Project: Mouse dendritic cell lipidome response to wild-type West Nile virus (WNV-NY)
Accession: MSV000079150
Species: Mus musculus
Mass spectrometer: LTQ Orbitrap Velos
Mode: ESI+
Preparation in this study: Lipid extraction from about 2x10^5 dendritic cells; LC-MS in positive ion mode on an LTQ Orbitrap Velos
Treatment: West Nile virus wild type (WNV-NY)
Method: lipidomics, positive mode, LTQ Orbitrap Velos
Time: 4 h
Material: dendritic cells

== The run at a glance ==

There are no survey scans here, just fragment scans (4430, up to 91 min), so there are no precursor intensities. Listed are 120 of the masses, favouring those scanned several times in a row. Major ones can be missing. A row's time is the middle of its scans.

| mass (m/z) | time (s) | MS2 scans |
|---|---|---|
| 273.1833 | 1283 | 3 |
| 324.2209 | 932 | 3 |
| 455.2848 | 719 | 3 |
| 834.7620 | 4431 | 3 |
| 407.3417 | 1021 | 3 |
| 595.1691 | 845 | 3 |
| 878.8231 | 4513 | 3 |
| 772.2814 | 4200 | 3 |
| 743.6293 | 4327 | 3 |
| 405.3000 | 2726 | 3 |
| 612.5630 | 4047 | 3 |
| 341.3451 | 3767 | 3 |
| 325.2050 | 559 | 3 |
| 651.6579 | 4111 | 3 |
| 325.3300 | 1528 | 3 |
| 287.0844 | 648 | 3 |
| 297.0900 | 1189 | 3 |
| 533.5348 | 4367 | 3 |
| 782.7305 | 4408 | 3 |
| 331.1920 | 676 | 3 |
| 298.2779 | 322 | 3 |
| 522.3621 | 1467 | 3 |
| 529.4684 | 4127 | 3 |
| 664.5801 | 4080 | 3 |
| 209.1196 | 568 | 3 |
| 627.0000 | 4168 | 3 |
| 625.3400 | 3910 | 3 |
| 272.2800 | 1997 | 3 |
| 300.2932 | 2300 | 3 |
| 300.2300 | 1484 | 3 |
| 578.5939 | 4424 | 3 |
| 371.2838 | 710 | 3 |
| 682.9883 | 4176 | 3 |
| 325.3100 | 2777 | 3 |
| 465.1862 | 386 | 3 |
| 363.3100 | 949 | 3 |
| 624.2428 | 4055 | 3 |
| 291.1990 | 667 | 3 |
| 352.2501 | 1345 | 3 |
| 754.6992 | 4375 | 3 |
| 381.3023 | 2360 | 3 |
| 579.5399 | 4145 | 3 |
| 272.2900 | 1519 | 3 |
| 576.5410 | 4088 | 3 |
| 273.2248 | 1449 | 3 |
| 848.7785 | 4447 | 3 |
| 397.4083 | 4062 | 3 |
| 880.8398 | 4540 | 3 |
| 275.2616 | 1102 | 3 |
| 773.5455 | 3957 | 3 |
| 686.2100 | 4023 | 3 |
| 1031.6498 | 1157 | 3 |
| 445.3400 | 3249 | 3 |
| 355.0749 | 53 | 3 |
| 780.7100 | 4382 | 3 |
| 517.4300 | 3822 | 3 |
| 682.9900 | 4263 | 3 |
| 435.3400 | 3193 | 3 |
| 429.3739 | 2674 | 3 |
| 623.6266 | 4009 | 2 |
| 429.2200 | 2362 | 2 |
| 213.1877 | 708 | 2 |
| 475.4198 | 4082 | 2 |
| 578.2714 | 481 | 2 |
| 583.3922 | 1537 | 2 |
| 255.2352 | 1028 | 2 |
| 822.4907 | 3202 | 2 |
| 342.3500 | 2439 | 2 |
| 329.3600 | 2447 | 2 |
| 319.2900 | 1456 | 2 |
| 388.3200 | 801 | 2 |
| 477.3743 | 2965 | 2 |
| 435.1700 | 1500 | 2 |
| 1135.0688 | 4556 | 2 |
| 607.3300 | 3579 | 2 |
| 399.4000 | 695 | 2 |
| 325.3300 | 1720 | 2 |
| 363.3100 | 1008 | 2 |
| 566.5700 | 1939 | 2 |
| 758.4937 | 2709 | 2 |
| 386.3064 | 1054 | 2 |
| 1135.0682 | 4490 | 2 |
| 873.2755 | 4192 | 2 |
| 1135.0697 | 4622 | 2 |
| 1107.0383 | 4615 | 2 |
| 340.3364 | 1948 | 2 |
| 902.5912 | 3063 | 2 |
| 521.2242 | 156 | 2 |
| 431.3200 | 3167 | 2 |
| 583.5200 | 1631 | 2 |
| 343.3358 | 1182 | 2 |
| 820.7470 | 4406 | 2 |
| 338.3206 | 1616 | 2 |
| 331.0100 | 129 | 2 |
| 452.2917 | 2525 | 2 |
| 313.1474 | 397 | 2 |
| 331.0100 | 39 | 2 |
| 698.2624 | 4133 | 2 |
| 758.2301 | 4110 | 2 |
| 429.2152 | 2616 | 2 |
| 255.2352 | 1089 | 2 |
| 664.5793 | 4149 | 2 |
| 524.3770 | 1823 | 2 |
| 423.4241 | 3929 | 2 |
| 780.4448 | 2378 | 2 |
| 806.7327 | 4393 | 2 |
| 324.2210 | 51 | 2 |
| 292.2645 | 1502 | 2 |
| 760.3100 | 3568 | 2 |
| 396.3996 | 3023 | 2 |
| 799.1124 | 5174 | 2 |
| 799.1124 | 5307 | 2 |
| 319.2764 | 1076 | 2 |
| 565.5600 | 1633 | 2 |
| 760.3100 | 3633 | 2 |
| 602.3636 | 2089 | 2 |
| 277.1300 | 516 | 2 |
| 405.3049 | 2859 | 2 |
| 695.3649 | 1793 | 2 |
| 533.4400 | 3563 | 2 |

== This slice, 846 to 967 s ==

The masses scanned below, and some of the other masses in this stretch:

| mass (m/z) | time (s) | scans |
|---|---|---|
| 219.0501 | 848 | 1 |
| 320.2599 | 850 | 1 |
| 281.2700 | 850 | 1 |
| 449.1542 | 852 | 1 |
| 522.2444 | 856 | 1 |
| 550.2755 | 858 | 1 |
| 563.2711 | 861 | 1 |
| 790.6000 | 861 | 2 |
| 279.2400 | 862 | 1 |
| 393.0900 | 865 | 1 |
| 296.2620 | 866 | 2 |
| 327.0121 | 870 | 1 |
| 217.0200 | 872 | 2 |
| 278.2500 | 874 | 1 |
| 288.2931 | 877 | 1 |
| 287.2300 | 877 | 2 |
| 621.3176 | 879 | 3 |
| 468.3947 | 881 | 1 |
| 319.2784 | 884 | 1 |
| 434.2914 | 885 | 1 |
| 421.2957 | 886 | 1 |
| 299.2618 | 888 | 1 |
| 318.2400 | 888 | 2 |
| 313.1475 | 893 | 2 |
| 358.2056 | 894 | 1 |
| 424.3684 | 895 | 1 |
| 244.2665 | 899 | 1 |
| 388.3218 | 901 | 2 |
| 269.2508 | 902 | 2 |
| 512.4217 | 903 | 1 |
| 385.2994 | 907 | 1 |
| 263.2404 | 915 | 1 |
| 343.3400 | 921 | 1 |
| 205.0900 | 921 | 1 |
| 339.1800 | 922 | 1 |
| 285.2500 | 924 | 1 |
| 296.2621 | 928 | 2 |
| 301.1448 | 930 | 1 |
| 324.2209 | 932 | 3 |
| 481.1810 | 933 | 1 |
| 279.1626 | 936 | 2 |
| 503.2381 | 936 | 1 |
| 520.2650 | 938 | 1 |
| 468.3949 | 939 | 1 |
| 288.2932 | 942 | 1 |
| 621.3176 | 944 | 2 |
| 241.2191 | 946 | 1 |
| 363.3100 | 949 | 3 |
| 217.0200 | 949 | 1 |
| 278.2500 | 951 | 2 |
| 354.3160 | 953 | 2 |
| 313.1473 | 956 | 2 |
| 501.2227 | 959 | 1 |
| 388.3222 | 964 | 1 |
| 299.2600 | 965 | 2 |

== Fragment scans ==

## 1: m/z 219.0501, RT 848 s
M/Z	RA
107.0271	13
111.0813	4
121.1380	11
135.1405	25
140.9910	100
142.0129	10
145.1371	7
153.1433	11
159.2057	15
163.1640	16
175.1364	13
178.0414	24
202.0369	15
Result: Ion formula probably C12H11O2S+. A better scan would help confirm this. Much of the strong signal is not assigned to this ion.

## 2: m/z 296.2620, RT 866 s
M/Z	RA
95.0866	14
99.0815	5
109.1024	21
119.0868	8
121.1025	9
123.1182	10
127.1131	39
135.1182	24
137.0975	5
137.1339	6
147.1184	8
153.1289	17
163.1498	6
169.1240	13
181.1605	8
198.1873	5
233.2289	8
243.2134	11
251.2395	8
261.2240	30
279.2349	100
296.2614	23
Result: Ion formula C18H34NO2+; adduct and structure open. (p = 0.98).
Peaks: 296.2614 precursor; 279.2349 C18H31O2+; 261.2240 C18H29O+; 251.2395 C17H31O+; 243.2134 C18H27+; 233.2289 C17H29+; 198.1873 C12H24NO+; 181.1605 C12H21O+; 169.1240 C10H17O2+; 163.1498 C12H19+; 153.1289 C10H17O+; 147.1184 C11H15+; 137.1339 C10H17+; 137.0975 C9H13O+; 135.1182 C10H15+; 127.1131 C8H15O+; 123.1182 C9H15+; 121.1025 C9H13+; 119.0868 C9H11+; 109.1024 C8H13+; 99.0815 C6H11O+; 95.0866 C7H11+

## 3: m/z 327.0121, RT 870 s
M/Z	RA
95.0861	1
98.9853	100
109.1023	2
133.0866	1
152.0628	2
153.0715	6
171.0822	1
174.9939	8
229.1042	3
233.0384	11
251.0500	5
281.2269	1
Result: Ion formula probably C9H19Cl3O4P+.

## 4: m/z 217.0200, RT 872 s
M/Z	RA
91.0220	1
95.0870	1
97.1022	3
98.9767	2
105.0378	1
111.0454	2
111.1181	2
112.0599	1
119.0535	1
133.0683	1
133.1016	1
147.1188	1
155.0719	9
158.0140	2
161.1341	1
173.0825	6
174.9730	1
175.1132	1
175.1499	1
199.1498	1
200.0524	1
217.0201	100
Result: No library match. No confident formula. Mass differences fit C3H6 to 174.9730.

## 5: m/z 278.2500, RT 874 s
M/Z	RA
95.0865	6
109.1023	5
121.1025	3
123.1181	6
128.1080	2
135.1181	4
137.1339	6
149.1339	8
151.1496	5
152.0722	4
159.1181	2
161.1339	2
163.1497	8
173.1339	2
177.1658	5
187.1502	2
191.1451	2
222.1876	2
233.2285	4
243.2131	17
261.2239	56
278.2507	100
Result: Ion formula C18H32NO+; adduct and structure open. (p = 0.98).
Peaks: 278.2507 precursor; 261.2239 C18H29O+; 243.2131 C18H27+; 233.2285 C17H29+; 177.1658 C13H21+; 163.1497 C12H19+; 151.1496 C11H19+; 149.1339 C11H17+; 137.1339 C10H17+; 135.1181 C10H15+; 123.1181 C9H15+; 121.1025 C9H13+; 109.1023 C8H13+; 95.0865 C7H11+

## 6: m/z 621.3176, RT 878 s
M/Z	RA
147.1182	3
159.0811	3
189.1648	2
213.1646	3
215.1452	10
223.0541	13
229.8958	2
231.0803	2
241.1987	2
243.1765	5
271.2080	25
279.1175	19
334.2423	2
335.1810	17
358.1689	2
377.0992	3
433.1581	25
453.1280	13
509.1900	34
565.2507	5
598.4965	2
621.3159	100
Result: C33H51O7P2+; most likely C33H50O7P2 as [M+H]+. No structure assigned. (p = 0.94). Class: Benzene and substituted derivatives.
Peaks: 621.3159 precursor; 565.2507 C29H43O7P2+; 509.1900 C25H35O7P2+; 453.1280 C21H27O7P2+; 433.1581 C19H31O7P2+; 279.1175 C15H20O3P+; 271.2080 C19H27O+; 243.1765 C17H23O+; 241.1987 C18H25+; 231.0803 C10H16O4P+; 223.0541 C11H12O3P+; 215.1452 C15H19O+; 189.1648 C14H21+; 159.0811 C11H11O+; 147.1182 C11H15+

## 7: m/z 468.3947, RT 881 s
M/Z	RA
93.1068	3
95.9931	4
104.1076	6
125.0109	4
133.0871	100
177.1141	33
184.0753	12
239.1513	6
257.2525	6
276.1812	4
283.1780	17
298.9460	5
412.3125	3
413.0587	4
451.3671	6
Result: Tentatively Hexaethylene glycol monododecyl ether, CCCCCCCCCCCCOCCOCCOCCOCCOCCOCCO or a related isomer (C24H50O7, [M+NH4]+). (p = 0.52). Class: Organooxygen compounds.
Peaks: 451.3671 C24H51O7+; 283.1780 C12H27O7+; 239.1513 C10H23O6+
Chance of each structure for C24H50O7 [M+NH4]+: 33% Hexaethylene glycol monododecyl ether, CCCCCCCCCCCCOCCOCCOCCOCCOCCOCCO; 67% something else

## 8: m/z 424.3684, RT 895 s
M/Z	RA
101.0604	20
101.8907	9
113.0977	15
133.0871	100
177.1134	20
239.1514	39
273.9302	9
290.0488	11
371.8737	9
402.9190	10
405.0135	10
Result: [M+NH4]+ of C22H46O6; probably Laureth-5, CCCCCCCCCCCCOCCOCCOCCOCCOCCO or a near isomer. (p = 0.72).
Peaks: 239.1514 C10H23O6+; 113.0977 C7H13O+; 101.0604 C5H9O2+

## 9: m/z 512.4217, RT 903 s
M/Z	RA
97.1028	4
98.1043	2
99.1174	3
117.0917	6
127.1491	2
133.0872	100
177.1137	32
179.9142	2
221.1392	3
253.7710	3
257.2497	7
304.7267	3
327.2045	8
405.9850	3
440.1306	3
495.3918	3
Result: Tentatively Dodecylheptaglycol, CCCCCCCCCCCCOCCOCCOCCOCCOCCOCCOCCO or a related isomer (C26H54O8, [M+NH4]+). (p = 0.51). Class: Organooxygen compounds.
Peaks: 327.2045 C14H31O8+; 257.2497 C16H33O2+; 177.1137 C8H17O4+; 133.0872 C6H13O3+; 117.0917 C6H13O2+; 97.1028 C7H13+
Chance of each structure for C26H54O8 [M+NH4]+: 36% Dodecylheptaglycol, CCCCCCCCCCCCOCCOCCOCCOCCOCCOCCOCCO; 64% something else

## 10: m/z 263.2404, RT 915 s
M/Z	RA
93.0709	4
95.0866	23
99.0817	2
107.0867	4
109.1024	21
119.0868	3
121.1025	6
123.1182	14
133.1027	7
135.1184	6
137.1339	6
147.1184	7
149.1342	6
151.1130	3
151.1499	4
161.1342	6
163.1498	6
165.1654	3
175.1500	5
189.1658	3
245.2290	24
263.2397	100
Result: Ion formula C18H31O+; adduct and structure open. (p = 1.00). Class: Fatty Acyls.
Peaks: 263.2397 precursor; 245.2290 C18H29+; 189.1658 C14H21+; 175.1500 C13H19+; 165.1654 C12H21+; 163.1498 C12H19+; 161.1342 C12H17+; 151.1499 C11H19+; 151.1130 C10H15O+; 149.1342 C11H17+; 147.1184 C11H15+; 137.1339 C10H17+; 135.1184 C10H15+; 133.1027 C10H13+; 123.1182 C9H15+; 121.1025 C9H13+; 119.0868 C9H11+; 109.1024 C8H13+; 107.0867 C8H11+; 99.0817 C6H11O+; 95.0866 C7H11+; 93.0709 C7H9+

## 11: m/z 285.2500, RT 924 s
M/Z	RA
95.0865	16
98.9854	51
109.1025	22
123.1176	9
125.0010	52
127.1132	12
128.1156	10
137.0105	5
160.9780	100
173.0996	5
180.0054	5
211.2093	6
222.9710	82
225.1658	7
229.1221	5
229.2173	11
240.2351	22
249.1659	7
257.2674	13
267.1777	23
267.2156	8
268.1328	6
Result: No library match. No confident formula.

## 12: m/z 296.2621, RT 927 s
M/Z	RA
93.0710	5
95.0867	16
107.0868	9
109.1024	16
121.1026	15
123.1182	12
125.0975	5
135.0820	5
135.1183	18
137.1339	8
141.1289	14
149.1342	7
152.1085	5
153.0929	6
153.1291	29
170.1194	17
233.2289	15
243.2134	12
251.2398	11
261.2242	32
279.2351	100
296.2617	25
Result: Ion formula C18H34NO2+; adduct and structure open. (p = 0.99).
Peaks: 296.2617 precursor; 279.2351 C18H31O2+; 261.2242 C18H29O+; 251.2398 C17H31O+; 243.2134 C18H27+; 233.2289 C17H29+; 170.1194 C9H16NO2+; 153.1291 C10H17O+; 153.0929 C9H13O2+; 152.1085 C9H14NO+; 149.1342 C11H17+; 141.1289 C9H17O+; 137.1339 C10H17+; 135.1183 C10H15+; 135.0820 C9H11O+; 125.0975 C8H13O+; 123.1182 C9H15+; 121.1026 C9H13+; 109.1024 C8H13+; 107.0868 C8H11+; 95.0867 C7H11+; 93.0710 C7H9+

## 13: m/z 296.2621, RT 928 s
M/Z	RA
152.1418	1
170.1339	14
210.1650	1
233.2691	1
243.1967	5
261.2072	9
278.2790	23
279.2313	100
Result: Ion formula C18H34NO2+; adduct and structure open. A better scan would help confirm this.

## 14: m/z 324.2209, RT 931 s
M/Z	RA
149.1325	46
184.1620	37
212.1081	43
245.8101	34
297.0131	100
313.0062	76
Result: Ion formula probably C18H30NO4+. A better scan would help confirm this.

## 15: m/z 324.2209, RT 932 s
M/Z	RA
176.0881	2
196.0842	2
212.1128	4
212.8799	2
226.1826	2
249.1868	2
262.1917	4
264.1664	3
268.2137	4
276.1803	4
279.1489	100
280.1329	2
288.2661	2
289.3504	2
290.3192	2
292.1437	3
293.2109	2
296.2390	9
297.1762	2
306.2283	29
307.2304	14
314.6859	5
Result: Ion formula probably C18H30NO4+. A better scan would help confirm this.

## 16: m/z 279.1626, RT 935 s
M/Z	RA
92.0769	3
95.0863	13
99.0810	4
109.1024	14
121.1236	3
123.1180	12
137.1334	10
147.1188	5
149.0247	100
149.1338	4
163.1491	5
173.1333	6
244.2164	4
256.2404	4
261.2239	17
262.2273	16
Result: C16H23O4+; most likely C16H22O4 as [M+H]+. No structure assigned. (p = 0.93). Class: Benzene and substituted derivatives.
Peaks: 173.1333 C13H17+; 163.1491 C12H19+; 149.0247 C8H5O3+; 147.1188 C11H15+; 137.1334 C10H17+; 123.1180 C9H15+; 109.1024 C8H13+; 99.0810 C6H11O+; 95.0863 C7H11+

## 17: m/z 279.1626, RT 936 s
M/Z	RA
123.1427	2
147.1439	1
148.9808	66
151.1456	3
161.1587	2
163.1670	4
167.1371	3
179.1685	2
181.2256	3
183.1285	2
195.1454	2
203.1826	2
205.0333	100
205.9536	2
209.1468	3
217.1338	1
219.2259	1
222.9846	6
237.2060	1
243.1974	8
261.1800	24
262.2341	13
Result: Ion formula C16H23O4+; adduct and structure open. A better scan would help confirm this. Much of the strong signal is not assigned to this ion.

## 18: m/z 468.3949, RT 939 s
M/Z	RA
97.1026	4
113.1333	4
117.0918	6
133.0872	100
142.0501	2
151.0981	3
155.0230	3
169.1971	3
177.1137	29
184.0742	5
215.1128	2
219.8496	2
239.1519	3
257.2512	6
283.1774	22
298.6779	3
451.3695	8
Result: Tentatively Hexaethylene glycol monododecyl ether, CCCCCCCCCCCCOCCOCCOCCOCCOCCOCCO or a related isomer (C24H50O7, [M+NH4]+). (p = 0.52). Class: Organooxygen compounds.
Peaks: 451.3695 C24H51O7+; 283.1774 C12H27O7+; 257.2512 C16H33O2+; 117.0918 C6H13O2+; 113.1333 C8H17+
Chance of each structure for C24H50O7 [M+NH4]+: 34% Hexaethylene glycol monododecyl ether, CCCCCCCCCCCCOCCOCCOCCOCCOCCOCCO; 66% something else

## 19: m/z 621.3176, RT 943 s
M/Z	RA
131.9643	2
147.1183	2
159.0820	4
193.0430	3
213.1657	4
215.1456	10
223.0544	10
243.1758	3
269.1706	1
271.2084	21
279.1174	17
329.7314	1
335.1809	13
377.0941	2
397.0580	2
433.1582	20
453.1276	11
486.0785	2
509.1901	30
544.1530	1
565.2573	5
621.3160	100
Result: C33H51O7P2+; most likely C33H50O7P2 as [M+H]+. No structure assigned. (p = 0.95).
Peaks: 621.3160 precursor; 509.1901 C25H35O7P2+; 453.1276 C21H27O7P2+; 433.1582 C19H31O7P2+; 377.0941 C15H23O7P2+; 335.1809 C19H28O3P+; 279.1174 C15H20O3P+; 271.2084 C19H27O+; 243.1758 C17H23O+; 223.0544 C11H12O3P+; 215.1456 C15H19O+; 213.1657 C16H21+; 159.0820 C11H11O+; 147.1183 C11H15+

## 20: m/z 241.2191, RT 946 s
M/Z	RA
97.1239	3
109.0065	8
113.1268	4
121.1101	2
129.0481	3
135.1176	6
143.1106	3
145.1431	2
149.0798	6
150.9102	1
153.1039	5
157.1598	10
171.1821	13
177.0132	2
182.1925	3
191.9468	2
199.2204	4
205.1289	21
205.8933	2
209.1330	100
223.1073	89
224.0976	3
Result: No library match. No confident formula.

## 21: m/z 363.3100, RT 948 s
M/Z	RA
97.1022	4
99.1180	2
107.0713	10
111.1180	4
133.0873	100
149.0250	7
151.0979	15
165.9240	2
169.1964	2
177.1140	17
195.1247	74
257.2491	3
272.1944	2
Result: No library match. No confident formula. By mass alone: 133.0873 C6H13O3+, 107.0713 C4H11O3+.

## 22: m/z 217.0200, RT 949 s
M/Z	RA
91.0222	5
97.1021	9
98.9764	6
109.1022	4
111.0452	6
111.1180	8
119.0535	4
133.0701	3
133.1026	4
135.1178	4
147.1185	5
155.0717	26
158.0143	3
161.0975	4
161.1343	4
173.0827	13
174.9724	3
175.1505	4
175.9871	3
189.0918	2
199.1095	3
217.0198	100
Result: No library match. No confident formula. Mass differences fit C3H6 to 174.9724.

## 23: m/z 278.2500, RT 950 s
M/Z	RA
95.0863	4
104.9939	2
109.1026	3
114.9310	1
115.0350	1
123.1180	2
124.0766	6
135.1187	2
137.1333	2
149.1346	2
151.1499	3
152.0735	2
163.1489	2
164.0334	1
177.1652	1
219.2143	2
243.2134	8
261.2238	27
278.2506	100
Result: Tentatively the lipid FA 18:3 amide (C18H31NO, [M+H]+). (p = 0.62).
Peaks: 278.2506 precursor; 261.2238 C18H29O+; 243.2134 C18H27+; 177.1652 C13H21+; 163.1489 C12H19+; 151.1499 C11H19+; 149.1346 C11H17+; 137.1333 C10H17+; 135.1187 C10H15+; 124.0766 C7H10NO+; 123.1180 C9H15+; 109.1026 C8H13+; 95.0863 C7H11+

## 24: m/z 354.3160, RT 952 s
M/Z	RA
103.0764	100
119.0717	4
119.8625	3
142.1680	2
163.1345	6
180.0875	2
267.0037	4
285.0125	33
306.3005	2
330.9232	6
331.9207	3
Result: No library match. No confident formula. By mass alone: 103.0764 C5H11O2+.

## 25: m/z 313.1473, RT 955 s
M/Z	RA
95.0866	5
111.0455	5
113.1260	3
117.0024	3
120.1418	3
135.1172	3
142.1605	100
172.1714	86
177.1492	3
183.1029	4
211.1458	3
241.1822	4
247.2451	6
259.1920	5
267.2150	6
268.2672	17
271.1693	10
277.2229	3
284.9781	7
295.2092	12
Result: Ion formula probably C19H21O4+.

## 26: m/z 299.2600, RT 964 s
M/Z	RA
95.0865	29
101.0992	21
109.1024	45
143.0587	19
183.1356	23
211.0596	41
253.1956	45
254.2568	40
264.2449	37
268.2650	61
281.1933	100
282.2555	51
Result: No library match. No confident formula. By mass alone: 109.1024 C8H13+, 95.0865 C7H11+.

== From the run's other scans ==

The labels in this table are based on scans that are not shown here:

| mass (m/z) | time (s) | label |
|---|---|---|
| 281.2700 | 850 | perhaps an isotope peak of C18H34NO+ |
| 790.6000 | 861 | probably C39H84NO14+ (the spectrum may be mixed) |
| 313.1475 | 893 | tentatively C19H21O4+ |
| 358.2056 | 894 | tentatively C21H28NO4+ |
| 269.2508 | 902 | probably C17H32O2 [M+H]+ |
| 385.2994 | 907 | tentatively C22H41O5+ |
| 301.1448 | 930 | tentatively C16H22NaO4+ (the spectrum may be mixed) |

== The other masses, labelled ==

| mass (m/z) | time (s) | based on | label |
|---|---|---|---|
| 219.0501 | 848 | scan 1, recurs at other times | tentatively C12H11O2S+ (the spectrum may be mixed) (perhaps background, or a peak's tail) |
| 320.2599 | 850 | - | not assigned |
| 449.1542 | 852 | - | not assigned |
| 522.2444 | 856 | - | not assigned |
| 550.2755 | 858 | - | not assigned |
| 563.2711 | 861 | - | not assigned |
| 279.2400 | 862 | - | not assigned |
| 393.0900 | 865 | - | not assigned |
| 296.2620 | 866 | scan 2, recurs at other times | C18H34NO2+ (perhaps background, or a peak's tail) |
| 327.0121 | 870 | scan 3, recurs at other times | tentatively C9H19Cl3O4P+ (perhaps background, or a peak's tail) |
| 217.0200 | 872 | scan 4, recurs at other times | not assigned (perhaps background, or a peak's tail) |
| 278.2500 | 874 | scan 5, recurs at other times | C18H32NO+ (perhaps background, or a peak's tail) |
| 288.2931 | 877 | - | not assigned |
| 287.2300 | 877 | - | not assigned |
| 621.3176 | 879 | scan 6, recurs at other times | probably C33H50O7P2 [M+H]+ (perhaps background, or a peak's tail) |
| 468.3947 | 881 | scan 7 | tentatively Hexaethylene glycol monododecyl ether or an isomer, C24H50O7 [M+NH4]+, usually a lab contaminant |
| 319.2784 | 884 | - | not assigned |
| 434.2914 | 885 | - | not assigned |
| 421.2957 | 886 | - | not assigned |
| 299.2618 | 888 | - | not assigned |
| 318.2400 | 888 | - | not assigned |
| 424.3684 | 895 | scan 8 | likely Laureth-5 or an isomer, C22H46O6 [M+NH4]+, usually a lab contaminant |
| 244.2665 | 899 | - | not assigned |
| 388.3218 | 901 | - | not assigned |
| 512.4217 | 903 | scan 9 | tentatively Dodecylheptaglycol or an isomer, C26H54O8 [M+NH4]+, usually a lab contaminant |
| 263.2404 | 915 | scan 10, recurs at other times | C18H31O+ (perhaps background, or a peak's tail) |
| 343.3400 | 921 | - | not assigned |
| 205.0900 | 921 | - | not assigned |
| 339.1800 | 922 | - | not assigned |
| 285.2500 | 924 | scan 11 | not assigned |
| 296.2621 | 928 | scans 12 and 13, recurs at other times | C18H34NO2+ (perhaps background, or a peak's tail) |
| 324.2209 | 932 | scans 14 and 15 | tentatively C18H30NO4+ |
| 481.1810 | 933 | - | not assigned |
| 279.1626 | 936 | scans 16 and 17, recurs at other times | probably C16H22O4 [M+H]+ (perhaps background, or a peak's tail) |
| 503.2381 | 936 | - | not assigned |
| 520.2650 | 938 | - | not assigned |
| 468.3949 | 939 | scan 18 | tentatively Hexaethylene glycol monododecyl ether or an isomer, C24H50O7 [M+NH4]+, usually a lab contaminant |
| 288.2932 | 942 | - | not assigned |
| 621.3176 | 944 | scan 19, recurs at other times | probably C33H50O7P2 [M+H]+ (perhaps background, or a peak's tail) |
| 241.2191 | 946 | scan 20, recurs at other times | not assigned (perhaps background, or a peak's tail) |
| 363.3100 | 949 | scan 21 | not assigned |
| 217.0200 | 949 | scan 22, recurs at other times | not assigned (perhaps background, or a peak's tail) |
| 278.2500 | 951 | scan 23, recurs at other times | tentatively FA 18:3 amide, C18H31NO [M+H]+ (perhaps background, or a peak's tail) |
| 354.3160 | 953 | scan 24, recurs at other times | not assigned (perhaps background, or a peak's tail) |
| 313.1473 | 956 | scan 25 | tentatively C19H21O4+ |
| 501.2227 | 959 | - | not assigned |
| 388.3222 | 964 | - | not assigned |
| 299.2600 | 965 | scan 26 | not assigned |